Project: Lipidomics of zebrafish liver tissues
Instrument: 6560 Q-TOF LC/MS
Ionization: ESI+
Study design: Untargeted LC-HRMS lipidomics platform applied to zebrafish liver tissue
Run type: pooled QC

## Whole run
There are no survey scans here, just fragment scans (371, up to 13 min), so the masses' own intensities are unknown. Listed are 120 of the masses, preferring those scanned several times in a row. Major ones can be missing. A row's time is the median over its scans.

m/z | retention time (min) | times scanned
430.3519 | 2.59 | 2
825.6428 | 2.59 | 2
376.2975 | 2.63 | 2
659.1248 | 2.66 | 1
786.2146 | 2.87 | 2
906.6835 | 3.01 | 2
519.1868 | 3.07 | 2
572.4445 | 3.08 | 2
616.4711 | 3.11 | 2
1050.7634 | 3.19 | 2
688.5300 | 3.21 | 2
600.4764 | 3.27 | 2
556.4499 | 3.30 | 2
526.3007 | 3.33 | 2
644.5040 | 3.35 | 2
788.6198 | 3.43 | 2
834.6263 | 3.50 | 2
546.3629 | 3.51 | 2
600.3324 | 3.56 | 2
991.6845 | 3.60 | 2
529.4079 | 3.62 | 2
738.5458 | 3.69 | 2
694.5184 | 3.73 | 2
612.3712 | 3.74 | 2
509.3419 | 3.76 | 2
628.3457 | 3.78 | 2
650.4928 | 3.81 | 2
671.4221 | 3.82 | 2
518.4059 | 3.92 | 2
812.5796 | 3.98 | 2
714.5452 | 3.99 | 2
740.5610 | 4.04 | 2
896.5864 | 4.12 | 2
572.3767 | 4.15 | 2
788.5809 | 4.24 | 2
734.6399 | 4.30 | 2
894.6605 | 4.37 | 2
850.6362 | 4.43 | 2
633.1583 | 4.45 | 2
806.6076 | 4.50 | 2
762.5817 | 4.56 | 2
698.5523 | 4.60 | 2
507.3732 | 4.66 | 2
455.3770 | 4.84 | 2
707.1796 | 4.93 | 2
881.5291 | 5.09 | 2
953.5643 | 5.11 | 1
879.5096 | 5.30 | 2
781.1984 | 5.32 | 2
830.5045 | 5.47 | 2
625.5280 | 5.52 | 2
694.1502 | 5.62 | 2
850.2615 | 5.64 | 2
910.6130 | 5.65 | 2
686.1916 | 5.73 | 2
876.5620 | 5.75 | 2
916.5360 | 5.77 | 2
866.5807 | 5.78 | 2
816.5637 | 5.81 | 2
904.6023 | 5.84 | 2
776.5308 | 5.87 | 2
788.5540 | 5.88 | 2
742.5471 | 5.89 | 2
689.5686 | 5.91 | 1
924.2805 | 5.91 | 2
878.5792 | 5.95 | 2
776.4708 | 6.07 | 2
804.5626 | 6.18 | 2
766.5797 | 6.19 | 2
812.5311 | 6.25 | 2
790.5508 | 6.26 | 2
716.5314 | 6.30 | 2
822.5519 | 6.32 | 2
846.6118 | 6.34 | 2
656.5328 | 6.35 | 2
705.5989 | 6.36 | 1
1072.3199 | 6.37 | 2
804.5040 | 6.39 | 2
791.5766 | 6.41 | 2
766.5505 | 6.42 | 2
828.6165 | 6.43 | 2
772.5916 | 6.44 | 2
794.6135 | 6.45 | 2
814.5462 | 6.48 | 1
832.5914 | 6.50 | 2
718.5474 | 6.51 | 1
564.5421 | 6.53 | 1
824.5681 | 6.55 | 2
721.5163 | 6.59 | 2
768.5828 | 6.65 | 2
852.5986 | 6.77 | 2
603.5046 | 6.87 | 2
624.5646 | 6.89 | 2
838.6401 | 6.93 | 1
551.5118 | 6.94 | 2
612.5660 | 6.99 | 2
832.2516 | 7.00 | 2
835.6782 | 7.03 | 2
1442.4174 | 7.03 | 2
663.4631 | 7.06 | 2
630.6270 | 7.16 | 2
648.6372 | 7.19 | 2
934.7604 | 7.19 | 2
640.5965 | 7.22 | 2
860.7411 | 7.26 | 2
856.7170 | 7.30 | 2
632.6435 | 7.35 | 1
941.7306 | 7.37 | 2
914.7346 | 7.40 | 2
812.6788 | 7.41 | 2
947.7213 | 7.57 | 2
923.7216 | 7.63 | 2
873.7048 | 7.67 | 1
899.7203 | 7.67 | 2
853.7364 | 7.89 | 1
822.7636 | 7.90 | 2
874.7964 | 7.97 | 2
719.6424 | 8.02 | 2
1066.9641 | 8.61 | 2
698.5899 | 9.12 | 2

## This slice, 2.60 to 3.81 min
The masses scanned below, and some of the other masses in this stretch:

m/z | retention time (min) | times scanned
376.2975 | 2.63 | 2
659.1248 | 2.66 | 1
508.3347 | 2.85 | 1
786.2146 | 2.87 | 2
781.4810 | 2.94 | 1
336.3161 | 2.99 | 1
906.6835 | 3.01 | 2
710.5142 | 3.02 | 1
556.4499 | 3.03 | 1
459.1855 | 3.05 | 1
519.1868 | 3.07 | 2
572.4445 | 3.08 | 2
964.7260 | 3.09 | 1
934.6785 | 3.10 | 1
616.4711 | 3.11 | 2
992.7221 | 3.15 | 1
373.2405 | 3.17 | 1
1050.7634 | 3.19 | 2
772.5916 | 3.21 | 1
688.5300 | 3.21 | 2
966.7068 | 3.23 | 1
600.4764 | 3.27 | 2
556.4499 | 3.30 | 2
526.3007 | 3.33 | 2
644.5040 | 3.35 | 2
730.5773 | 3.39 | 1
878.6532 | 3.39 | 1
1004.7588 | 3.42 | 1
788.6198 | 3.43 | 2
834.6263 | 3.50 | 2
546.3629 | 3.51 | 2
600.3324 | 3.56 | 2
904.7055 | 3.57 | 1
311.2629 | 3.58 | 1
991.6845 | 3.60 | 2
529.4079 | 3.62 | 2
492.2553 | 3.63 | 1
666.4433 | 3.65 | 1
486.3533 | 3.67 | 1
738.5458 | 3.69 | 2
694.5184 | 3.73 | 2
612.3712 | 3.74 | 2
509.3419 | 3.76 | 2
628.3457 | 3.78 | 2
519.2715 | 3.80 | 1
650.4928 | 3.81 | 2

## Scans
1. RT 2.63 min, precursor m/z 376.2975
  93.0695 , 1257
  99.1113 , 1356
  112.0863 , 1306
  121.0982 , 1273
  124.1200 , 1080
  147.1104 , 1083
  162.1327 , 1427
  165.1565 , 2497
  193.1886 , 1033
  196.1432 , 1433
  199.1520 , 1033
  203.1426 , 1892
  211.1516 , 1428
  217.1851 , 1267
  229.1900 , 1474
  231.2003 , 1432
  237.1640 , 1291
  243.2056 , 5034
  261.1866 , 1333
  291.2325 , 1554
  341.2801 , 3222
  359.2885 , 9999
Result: By mass alone: 112.0863 C5H10N3+, 93.0695 C7H9+.

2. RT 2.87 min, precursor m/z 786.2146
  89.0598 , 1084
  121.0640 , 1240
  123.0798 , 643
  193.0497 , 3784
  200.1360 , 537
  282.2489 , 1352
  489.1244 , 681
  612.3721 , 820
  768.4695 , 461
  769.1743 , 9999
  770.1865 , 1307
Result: Tentatively O=C1OCCOC(=O)c2ccc(cc2)C(=O)OCCOC(=O)c2ccc(cc2)C(=O)OCCOC(=O)c2ccc(cc2)C(=O)OCCOC(=O)c2ccc1cc2 (C40H32O16, [M+NH4]+). Confidence 0.69.
Peaks: 89.0598 = C4H9O2+; 121.0640 = C8H9O+; 123.0798 = C8H11O+; 193.0497 = C10H9O4+; 489.1244 = C20H25O14+; 769.1743 = C40H33O16+; 770.1865 = C40H34O16+•
Candidates for C40H32O16 [M+NH4]+, with the chance of each: 0.69 O=C1OCCOC(=O)c2ccc(cc2)C(=O)OCCOC(=O)c2ccc(cc2)C(=O)OCCOC(=O)c2ccc(cc2)C(=O)OCCOC(=O)c2ccc1cc2; 0.31 none of these

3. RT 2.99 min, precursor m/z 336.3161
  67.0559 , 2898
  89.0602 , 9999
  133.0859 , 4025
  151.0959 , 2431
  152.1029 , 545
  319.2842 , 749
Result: Likely Triethylene Glycol Monododecyl Ether, CCCCCCCCCCCCOCCOCCOCCO or a close isomer (C18H38O4, [M+NH4]+). Confidence 0.73. Class: Organooxygen compounds.
Peaks: 151.0959 = C6H15O4+; 319.2842 = C18H39O4+

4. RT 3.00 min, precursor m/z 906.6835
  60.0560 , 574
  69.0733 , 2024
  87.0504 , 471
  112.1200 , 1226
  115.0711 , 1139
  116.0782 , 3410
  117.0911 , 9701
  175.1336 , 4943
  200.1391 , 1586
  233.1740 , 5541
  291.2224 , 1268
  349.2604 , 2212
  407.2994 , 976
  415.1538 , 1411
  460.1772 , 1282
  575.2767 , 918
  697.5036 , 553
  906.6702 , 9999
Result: Ion formula probably C45H96NO16+. Confidence 0.73.
Peaks: 117.0911 = C6H13O2+; 175.1336 = C9H19O3+; 233.1740 = C12H25O4+; 407.2994 = C21H43O7+; 906.6702 = C45H96NO16+ precursor

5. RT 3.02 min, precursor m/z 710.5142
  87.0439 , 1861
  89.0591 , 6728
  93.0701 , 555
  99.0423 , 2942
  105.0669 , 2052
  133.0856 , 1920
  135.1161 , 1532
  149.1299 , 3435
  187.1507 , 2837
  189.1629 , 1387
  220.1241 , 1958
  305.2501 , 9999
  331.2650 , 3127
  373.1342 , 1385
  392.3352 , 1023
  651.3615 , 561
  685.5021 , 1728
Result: By mass alone: 135.1161 C10H15+, 93.0701 C7H9+, 89.0591 C4H9O2+, 87.0439 C4H7O2+.

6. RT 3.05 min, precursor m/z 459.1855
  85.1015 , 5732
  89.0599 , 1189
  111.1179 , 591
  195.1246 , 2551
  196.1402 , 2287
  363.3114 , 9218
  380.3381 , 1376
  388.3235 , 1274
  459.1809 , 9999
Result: By mass alone: 89.0599 C4H9O2+, 85.1015 C6H13+.

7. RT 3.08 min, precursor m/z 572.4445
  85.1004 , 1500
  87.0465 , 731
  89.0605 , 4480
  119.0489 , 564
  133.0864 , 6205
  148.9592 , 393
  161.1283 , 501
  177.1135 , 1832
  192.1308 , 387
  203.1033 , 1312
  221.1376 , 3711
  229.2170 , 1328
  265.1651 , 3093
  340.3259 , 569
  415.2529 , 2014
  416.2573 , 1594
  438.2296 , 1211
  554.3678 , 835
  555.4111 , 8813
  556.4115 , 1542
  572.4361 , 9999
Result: The ion is C28H62NO10+. Confidence 0.96. Class: Organooxygen compounds. This scan alone may not settle the call.
Peaks: 85.1004 = C6H13+; 89.0605 = C4H9O2+; 119.0489 = C8H7O+; 133.0864 = C6H13O3+; 177.1135 = C11H15NO+•; 221.1376 = C10H21O5+; 229.2170 = C14H29O2+; 265.1651 = C12H25O6+; 415.2529 = C18H39O10+; 555.4111 = C28H59O10+; 572.4361 = C28H62NO10+ precursor

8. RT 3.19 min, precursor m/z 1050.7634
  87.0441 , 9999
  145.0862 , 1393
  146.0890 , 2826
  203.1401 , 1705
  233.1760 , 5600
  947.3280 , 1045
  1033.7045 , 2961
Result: By mass alone: 145.0862 C7H13O3+, 87.0441 C4H7O2+.

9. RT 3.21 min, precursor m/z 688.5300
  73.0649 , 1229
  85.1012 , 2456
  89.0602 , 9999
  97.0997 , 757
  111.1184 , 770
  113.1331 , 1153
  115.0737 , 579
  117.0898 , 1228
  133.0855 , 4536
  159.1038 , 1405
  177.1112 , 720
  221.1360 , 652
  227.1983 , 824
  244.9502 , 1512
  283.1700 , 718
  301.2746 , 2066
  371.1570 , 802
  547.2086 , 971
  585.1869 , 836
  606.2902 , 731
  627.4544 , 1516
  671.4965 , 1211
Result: [M+NH4]+ of C34H70O12; a weak lead is CCCCCCCCCCCCOCCOCCOCCOCCOCCOCCOCCOCCOCCOCCOCCO or something close to it. This scan alone may not settle the call. Confidence 0.50.
Peaks: 73.0649 = C4H9O+; 85.1012 = C6H13+; 89.0602 = C4H9O2+; 113.1331 = C8H17+; 133.0855 = C6H13O3+; 159.1038 = C11H13N+•; 177.1112 = C8H17O4+; 283.1700 = C19H23O2+; 301.2746 = C18H37O3+; 671.4965 = C34H71O12+

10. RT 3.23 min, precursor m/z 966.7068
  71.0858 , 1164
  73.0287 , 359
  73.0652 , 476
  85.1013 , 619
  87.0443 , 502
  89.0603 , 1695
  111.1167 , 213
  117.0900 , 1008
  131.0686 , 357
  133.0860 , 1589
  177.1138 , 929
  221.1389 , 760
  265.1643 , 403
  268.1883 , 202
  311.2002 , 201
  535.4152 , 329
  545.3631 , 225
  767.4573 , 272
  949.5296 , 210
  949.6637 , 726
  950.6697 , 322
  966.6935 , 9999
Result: The ion is C47H100NO18+. This scan alone may not settle the call. Confidence 0.94.
Peaks: 71.0858 = C5H11+; 73.0287 = C3H5O2+; 73.0652 = C4H9O+; 85.1013 = C6H13+; 87.0443 = C4H7O2+; 89.0603 = C4H9O2+; 111.1167 = C8H15+; 117.0900 = C6H13O2+; 133.0860 = C6H13O3+; 177.1138 = C11H15NO+•; 221.1389 = C10H21O5+; 265.1643 = C12H25O6+; 311.2002 = C21H27O2+; 949.6637 = C47H97O18+; 966.6935 = C47H100NO18+ precursor

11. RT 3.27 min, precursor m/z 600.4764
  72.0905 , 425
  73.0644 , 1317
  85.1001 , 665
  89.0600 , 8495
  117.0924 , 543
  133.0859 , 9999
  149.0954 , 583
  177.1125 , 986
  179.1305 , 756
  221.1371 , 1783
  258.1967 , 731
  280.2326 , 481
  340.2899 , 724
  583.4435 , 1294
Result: Likely Polidocanol, CCCCCCCCCCCCOCCOCCOCCOCCOCCOCCOCCOCCOCCO or a close isomer (C30H62O10, [M+NH4]+). Confidence 0.82. Class: Organooxygen compounds.
Peaks: 73.0644 = C4H9O+; 85.1001 = C6H13+; 89.0600 = C4H9O2+; 133.0859 = C6H13O3+; 149.0954 = C10H13O+; 177.1125 = C8H17O4+; 221.1371 = C10H21O5+; 583.4435 = C30H63O10+

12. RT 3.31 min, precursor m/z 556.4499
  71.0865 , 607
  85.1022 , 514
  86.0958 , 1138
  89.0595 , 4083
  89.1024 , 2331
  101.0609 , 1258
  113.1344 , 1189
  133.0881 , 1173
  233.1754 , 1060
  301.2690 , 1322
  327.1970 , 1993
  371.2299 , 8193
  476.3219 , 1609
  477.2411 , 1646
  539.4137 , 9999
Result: The ion is C28H62NO9+. This scan alone may not settle the call.

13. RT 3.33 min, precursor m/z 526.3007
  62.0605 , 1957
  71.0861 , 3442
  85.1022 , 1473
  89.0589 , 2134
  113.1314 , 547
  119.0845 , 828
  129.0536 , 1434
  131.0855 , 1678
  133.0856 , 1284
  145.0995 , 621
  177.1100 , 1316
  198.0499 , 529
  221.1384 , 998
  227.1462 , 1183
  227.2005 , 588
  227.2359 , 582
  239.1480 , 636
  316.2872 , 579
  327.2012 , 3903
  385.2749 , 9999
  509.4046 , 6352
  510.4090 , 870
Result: Neutral losses: C2H8NO4P to 385.2749. By mass alone: 131.0855 C10H11+, 113.1314 C8H17+, 89.0589 C4H9O2+, 71.0861 C5H11+, 62.0605 C2H8NO+.

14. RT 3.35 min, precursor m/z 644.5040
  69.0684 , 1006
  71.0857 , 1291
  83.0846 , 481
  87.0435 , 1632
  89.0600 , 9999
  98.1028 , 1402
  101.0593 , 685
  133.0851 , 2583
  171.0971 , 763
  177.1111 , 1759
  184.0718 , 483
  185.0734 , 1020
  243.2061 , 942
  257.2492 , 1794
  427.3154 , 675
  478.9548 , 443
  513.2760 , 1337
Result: [M+NH4]+ of C32H66O11; a weak lead is CCCCCCCCCCCCOCCOCCOCCOCCOCCOCCOCCOCCOCCOCCO or something close to it. Confidence 0.59. Class: Organooxygen compounds.
Peaks: 71.0857 = C5H11+; 83.0846 = C6H11+; 87.0435 = C4H7O2+; 89.0600 = C4H9O2+; 101.0593 = C5H9O2+; 133.0851 = C6H13O3+; 177.1111 = C8H17O4+

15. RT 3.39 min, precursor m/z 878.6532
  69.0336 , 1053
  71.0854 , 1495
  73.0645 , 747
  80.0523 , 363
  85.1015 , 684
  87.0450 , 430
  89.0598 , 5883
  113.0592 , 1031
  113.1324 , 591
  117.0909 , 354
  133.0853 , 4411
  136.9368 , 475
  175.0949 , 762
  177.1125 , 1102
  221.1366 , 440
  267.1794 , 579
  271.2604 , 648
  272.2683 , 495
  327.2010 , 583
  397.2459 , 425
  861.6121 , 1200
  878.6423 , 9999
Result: By mass alone: 113.1324 C8H17+, 89.0598 C4H9O2+, 87.0450 C4H7O2+, 85.1015 C6H13+, 71.0854 C5H11+.

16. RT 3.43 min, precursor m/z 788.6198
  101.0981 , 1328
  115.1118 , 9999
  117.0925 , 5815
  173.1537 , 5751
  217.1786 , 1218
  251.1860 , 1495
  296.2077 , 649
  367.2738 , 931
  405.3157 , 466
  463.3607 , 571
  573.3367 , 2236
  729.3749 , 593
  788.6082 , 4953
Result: Ion C40H86NO13+, likely [M+NH4]+ of C40H82O13; structure open. Confidence 0.84. Class: Organooxygen compounds.
Peaks: 115.1118 = C7H15O+; 173.1537 = C10H21O2+; 217.1786 = C12H25O3+; 251.1860 = C12H27O5+; 296.2077 = C13H30NO6+; 405.3157 = C29H41O+; 788.6082 = C40H86NO13+ precursor
Candidates for C40H82O13 [M+NH4]+, with the chance of each: 0.49 CCCCOCC(C)OCC(C)OCC(C)OCC(C)OCC(C)OCC(C)OCC(C)OCC(C)OCC(C)OCC(C)OCC(C)OCC(C)O; 0.15 CCCCOC(C)COC(C)COC(C)COC(C)COC(C)COC(C)COC(C)COC(C)COC(C)COC(C)COC(C)COC(C)CO; 0.36 none of these

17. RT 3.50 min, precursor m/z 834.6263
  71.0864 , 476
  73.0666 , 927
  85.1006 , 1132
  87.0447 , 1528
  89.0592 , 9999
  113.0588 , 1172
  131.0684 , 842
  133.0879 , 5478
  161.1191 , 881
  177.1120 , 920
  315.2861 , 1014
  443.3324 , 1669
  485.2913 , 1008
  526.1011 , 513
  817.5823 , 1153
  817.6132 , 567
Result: Ion formula probably C41H88NO15+. Confidence 0.85. Class: Organooxygen compounds.
Peaks: 71.0864 = C5H11+; 85.1006 = C6H13+; 87.0447 = C4H7O2+; 89.0592 = C4H9O2+; 113.0588 = C6H9O2+; 177.1120 = C8H17O4+; 443.3324 = C32H43O+; 817.5823 = C41H85O15+

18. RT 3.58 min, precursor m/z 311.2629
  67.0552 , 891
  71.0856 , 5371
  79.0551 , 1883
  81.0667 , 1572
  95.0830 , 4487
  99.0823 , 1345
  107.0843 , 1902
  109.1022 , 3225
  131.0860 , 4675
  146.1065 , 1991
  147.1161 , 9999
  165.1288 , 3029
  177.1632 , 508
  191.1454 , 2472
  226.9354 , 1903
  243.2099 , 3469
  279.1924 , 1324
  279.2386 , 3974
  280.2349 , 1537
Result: By mass alone: 79.0551 C6H7+, 71.0856 C5H11+, 67.0552 C5H7+.

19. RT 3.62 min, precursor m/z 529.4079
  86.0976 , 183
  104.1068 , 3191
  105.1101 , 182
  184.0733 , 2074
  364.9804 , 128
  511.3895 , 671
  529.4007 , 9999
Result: By mass alone: 104.1068 C5H14NO+. Tentative formulas, best first: C29H57N2O4S+ 0.20.

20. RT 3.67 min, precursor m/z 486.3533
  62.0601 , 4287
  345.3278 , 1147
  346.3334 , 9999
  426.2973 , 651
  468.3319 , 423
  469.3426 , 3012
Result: Neutral losses: C2H8NO4P to 345.3278. By mass alone: 62.0601 C2H8NO+.

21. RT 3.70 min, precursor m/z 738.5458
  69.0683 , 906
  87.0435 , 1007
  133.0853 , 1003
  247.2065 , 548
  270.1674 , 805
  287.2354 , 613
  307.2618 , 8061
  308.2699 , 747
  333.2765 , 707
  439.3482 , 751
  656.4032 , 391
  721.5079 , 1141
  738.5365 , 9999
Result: [M+NH4]+ of C38H72O12; a weak lead is CCCCCC=CCC=CCCCCCCCC(=O)OCCOCCOCCOCCOCCOCCOCCOCCOCCOCCO or something close to it. This scan alone may not settle the call. Confidence 0.67.
Peaks: 87.0435 = C4H7O2+; 133.0853 = C6H13O3+; 247.2065 = C17H27O+; 287.2354 = C20H31O+; 307.2618 = C20H35O2+; 333.2765 = C22H37O2+; 721.5079 = C38H73O12+; 738.5365 = C38H76NO12+ precursor

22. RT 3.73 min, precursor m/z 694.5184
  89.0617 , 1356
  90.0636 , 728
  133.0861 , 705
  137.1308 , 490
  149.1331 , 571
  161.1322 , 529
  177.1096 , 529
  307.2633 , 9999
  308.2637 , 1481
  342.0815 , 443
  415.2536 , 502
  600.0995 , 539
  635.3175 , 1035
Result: By mass alone: 161.1322 C12H17+, 149.1331 C11H17+, 133.0861 C6H13O3+.

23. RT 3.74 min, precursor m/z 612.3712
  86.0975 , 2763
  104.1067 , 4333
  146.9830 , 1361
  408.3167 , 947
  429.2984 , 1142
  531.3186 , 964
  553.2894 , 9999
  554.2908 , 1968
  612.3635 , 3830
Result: Likely the lipid PC 22:2 (C30H56NO8P, [M+Na]+). Confidence 0.85.
Peaks: 104.1067 = C5H14NO+; 146.9830 = C4H4O4P+; 553.2894 = C27H47NaO8P+; 612.3635 = C30H56NNaO8P+ precursor

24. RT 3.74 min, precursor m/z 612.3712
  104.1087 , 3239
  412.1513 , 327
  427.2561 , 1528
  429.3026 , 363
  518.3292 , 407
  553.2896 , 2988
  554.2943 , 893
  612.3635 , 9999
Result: Ion formula probably C30H56NNaO8P+. This scan alone may not settle the call.

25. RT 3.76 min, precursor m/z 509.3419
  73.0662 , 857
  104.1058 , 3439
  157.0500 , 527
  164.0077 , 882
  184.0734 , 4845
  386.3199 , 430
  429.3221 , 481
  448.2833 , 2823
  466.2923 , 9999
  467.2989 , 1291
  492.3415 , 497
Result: By mass alone: 104.1058 C5H14NO+. Tentative formulas, best first: C31H45N2O4+ 0.17.

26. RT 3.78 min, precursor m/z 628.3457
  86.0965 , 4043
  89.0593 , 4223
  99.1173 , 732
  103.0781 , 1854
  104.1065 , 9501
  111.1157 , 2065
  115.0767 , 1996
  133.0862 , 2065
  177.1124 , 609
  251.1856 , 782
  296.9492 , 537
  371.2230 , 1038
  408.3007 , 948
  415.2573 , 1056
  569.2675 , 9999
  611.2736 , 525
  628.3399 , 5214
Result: Comes out with scan 23, and together they fit one molecule, C30H56NO8P, as [M+Na]+ there and [M+K]+ here. Without that clue: Neutral losses: C3H9N to 569.2675. By mass alone: 133.0862 C6H13O3+, 111.1157 C8H15+, 104.1065 C5H14NO+, 99.1173 C7H15+, 89.0593 C4H9O2+, 86.0965 C5H12N+.

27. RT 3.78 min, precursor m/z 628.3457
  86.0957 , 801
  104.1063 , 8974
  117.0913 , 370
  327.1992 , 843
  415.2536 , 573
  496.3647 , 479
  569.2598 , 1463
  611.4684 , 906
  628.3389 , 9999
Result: Appears at about the same time as scan 23, and together they fit one molecule, C30H56NO8P, as [M+Na]+ there and [M+K]+ here. From this scan alone: By mass alone: 104.1063 C5H14NO+, 86.0957 C5H12N+.

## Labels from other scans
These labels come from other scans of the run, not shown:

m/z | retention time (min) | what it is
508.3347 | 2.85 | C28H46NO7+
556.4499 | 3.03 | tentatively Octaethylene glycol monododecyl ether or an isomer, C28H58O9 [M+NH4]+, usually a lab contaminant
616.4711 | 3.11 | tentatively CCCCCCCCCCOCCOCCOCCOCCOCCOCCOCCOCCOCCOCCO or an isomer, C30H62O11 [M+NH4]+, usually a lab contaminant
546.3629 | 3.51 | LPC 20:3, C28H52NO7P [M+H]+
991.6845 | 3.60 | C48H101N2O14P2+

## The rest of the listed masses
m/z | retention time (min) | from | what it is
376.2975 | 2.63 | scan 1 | unknown
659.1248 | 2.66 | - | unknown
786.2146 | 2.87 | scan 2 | tentatively O=C1OCCOC(=O)c2ccc(cc2)C(=O)OCCOC(=O)c2ccc(cc2)C(=O)OCCOC(=O)c2ccc(cc2)C(=O)OCCOC(=O)c2ccc1cc2, C40H32O16 [M+NH4]+, usually a lab contaminant
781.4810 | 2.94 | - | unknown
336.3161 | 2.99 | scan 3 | likely Triethylene Glycol Monododecyl Ether or an isomer, C18H38O4 [M+NH4]+, usually a lab contaminant
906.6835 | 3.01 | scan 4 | tentatively C45H96NO16+
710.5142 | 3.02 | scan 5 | unknown
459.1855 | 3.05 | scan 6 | unknown
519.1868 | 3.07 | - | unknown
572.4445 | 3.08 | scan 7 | probably C28H62NO10+
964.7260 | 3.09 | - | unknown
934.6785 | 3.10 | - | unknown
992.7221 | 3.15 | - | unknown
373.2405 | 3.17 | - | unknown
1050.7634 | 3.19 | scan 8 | unknown
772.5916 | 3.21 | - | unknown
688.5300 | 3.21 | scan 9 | tentatively CCCCCCCCCCCCOCCOCCOCCOCCOCCOCCOCCOCCOCCOCCOCCO or an isomer, C34H70O12 [M+NH4]+, usually a lab contaminant
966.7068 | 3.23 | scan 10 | probably C47H100NO18+
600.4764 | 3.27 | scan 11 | likely Polidocanol or an isomer, C30H62O10 [M+NH4]+, usually a lab contaminant
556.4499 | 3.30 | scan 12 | probably C28H62NO9+
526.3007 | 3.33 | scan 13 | unknown
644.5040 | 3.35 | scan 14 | tentatively CCCCCCCCCCCCOCCOCCOCCOCCOCCOCCOCCOCCOCCOCCO or an isomer, C32H66O11 [M+NH4]+, usually a lab contaminant
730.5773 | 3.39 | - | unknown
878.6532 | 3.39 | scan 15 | unknown
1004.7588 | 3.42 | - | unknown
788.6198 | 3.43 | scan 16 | probably C40H82O13 [M+NH4]+
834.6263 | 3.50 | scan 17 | tentatively C41H88NO15+
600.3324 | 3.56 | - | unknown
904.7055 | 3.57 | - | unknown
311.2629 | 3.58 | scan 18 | unknown
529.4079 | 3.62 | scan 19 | unknown
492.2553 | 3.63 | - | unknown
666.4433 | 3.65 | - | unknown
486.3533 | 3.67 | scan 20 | unknown
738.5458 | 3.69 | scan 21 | tentatively CCCCCC=CCC=CCCCCCCCC(=O)OCCOCCOCCOCCOCCOCCOCCOCCOCCOCCO or an isomer, C38H72O12 [M+NH4]+, usually a lab contaminant
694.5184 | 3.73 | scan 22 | unknown
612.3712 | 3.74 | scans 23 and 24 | likely PC 22:2, C30H56NO8P [M+Na]+
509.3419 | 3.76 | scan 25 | unknown
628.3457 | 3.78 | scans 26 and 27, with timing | probably [M+K]+ of the molecule that gives 612.3712 (likely PC 22:2)
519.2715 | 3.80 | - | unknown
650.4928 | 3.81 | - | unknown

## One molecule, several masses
- At 3.74 min, 2 masses probably come from one molecule, likely PC 22:2 (C30H56NO8P): 612.3712 [M+Na]+ and 628.3457 [M+K]+.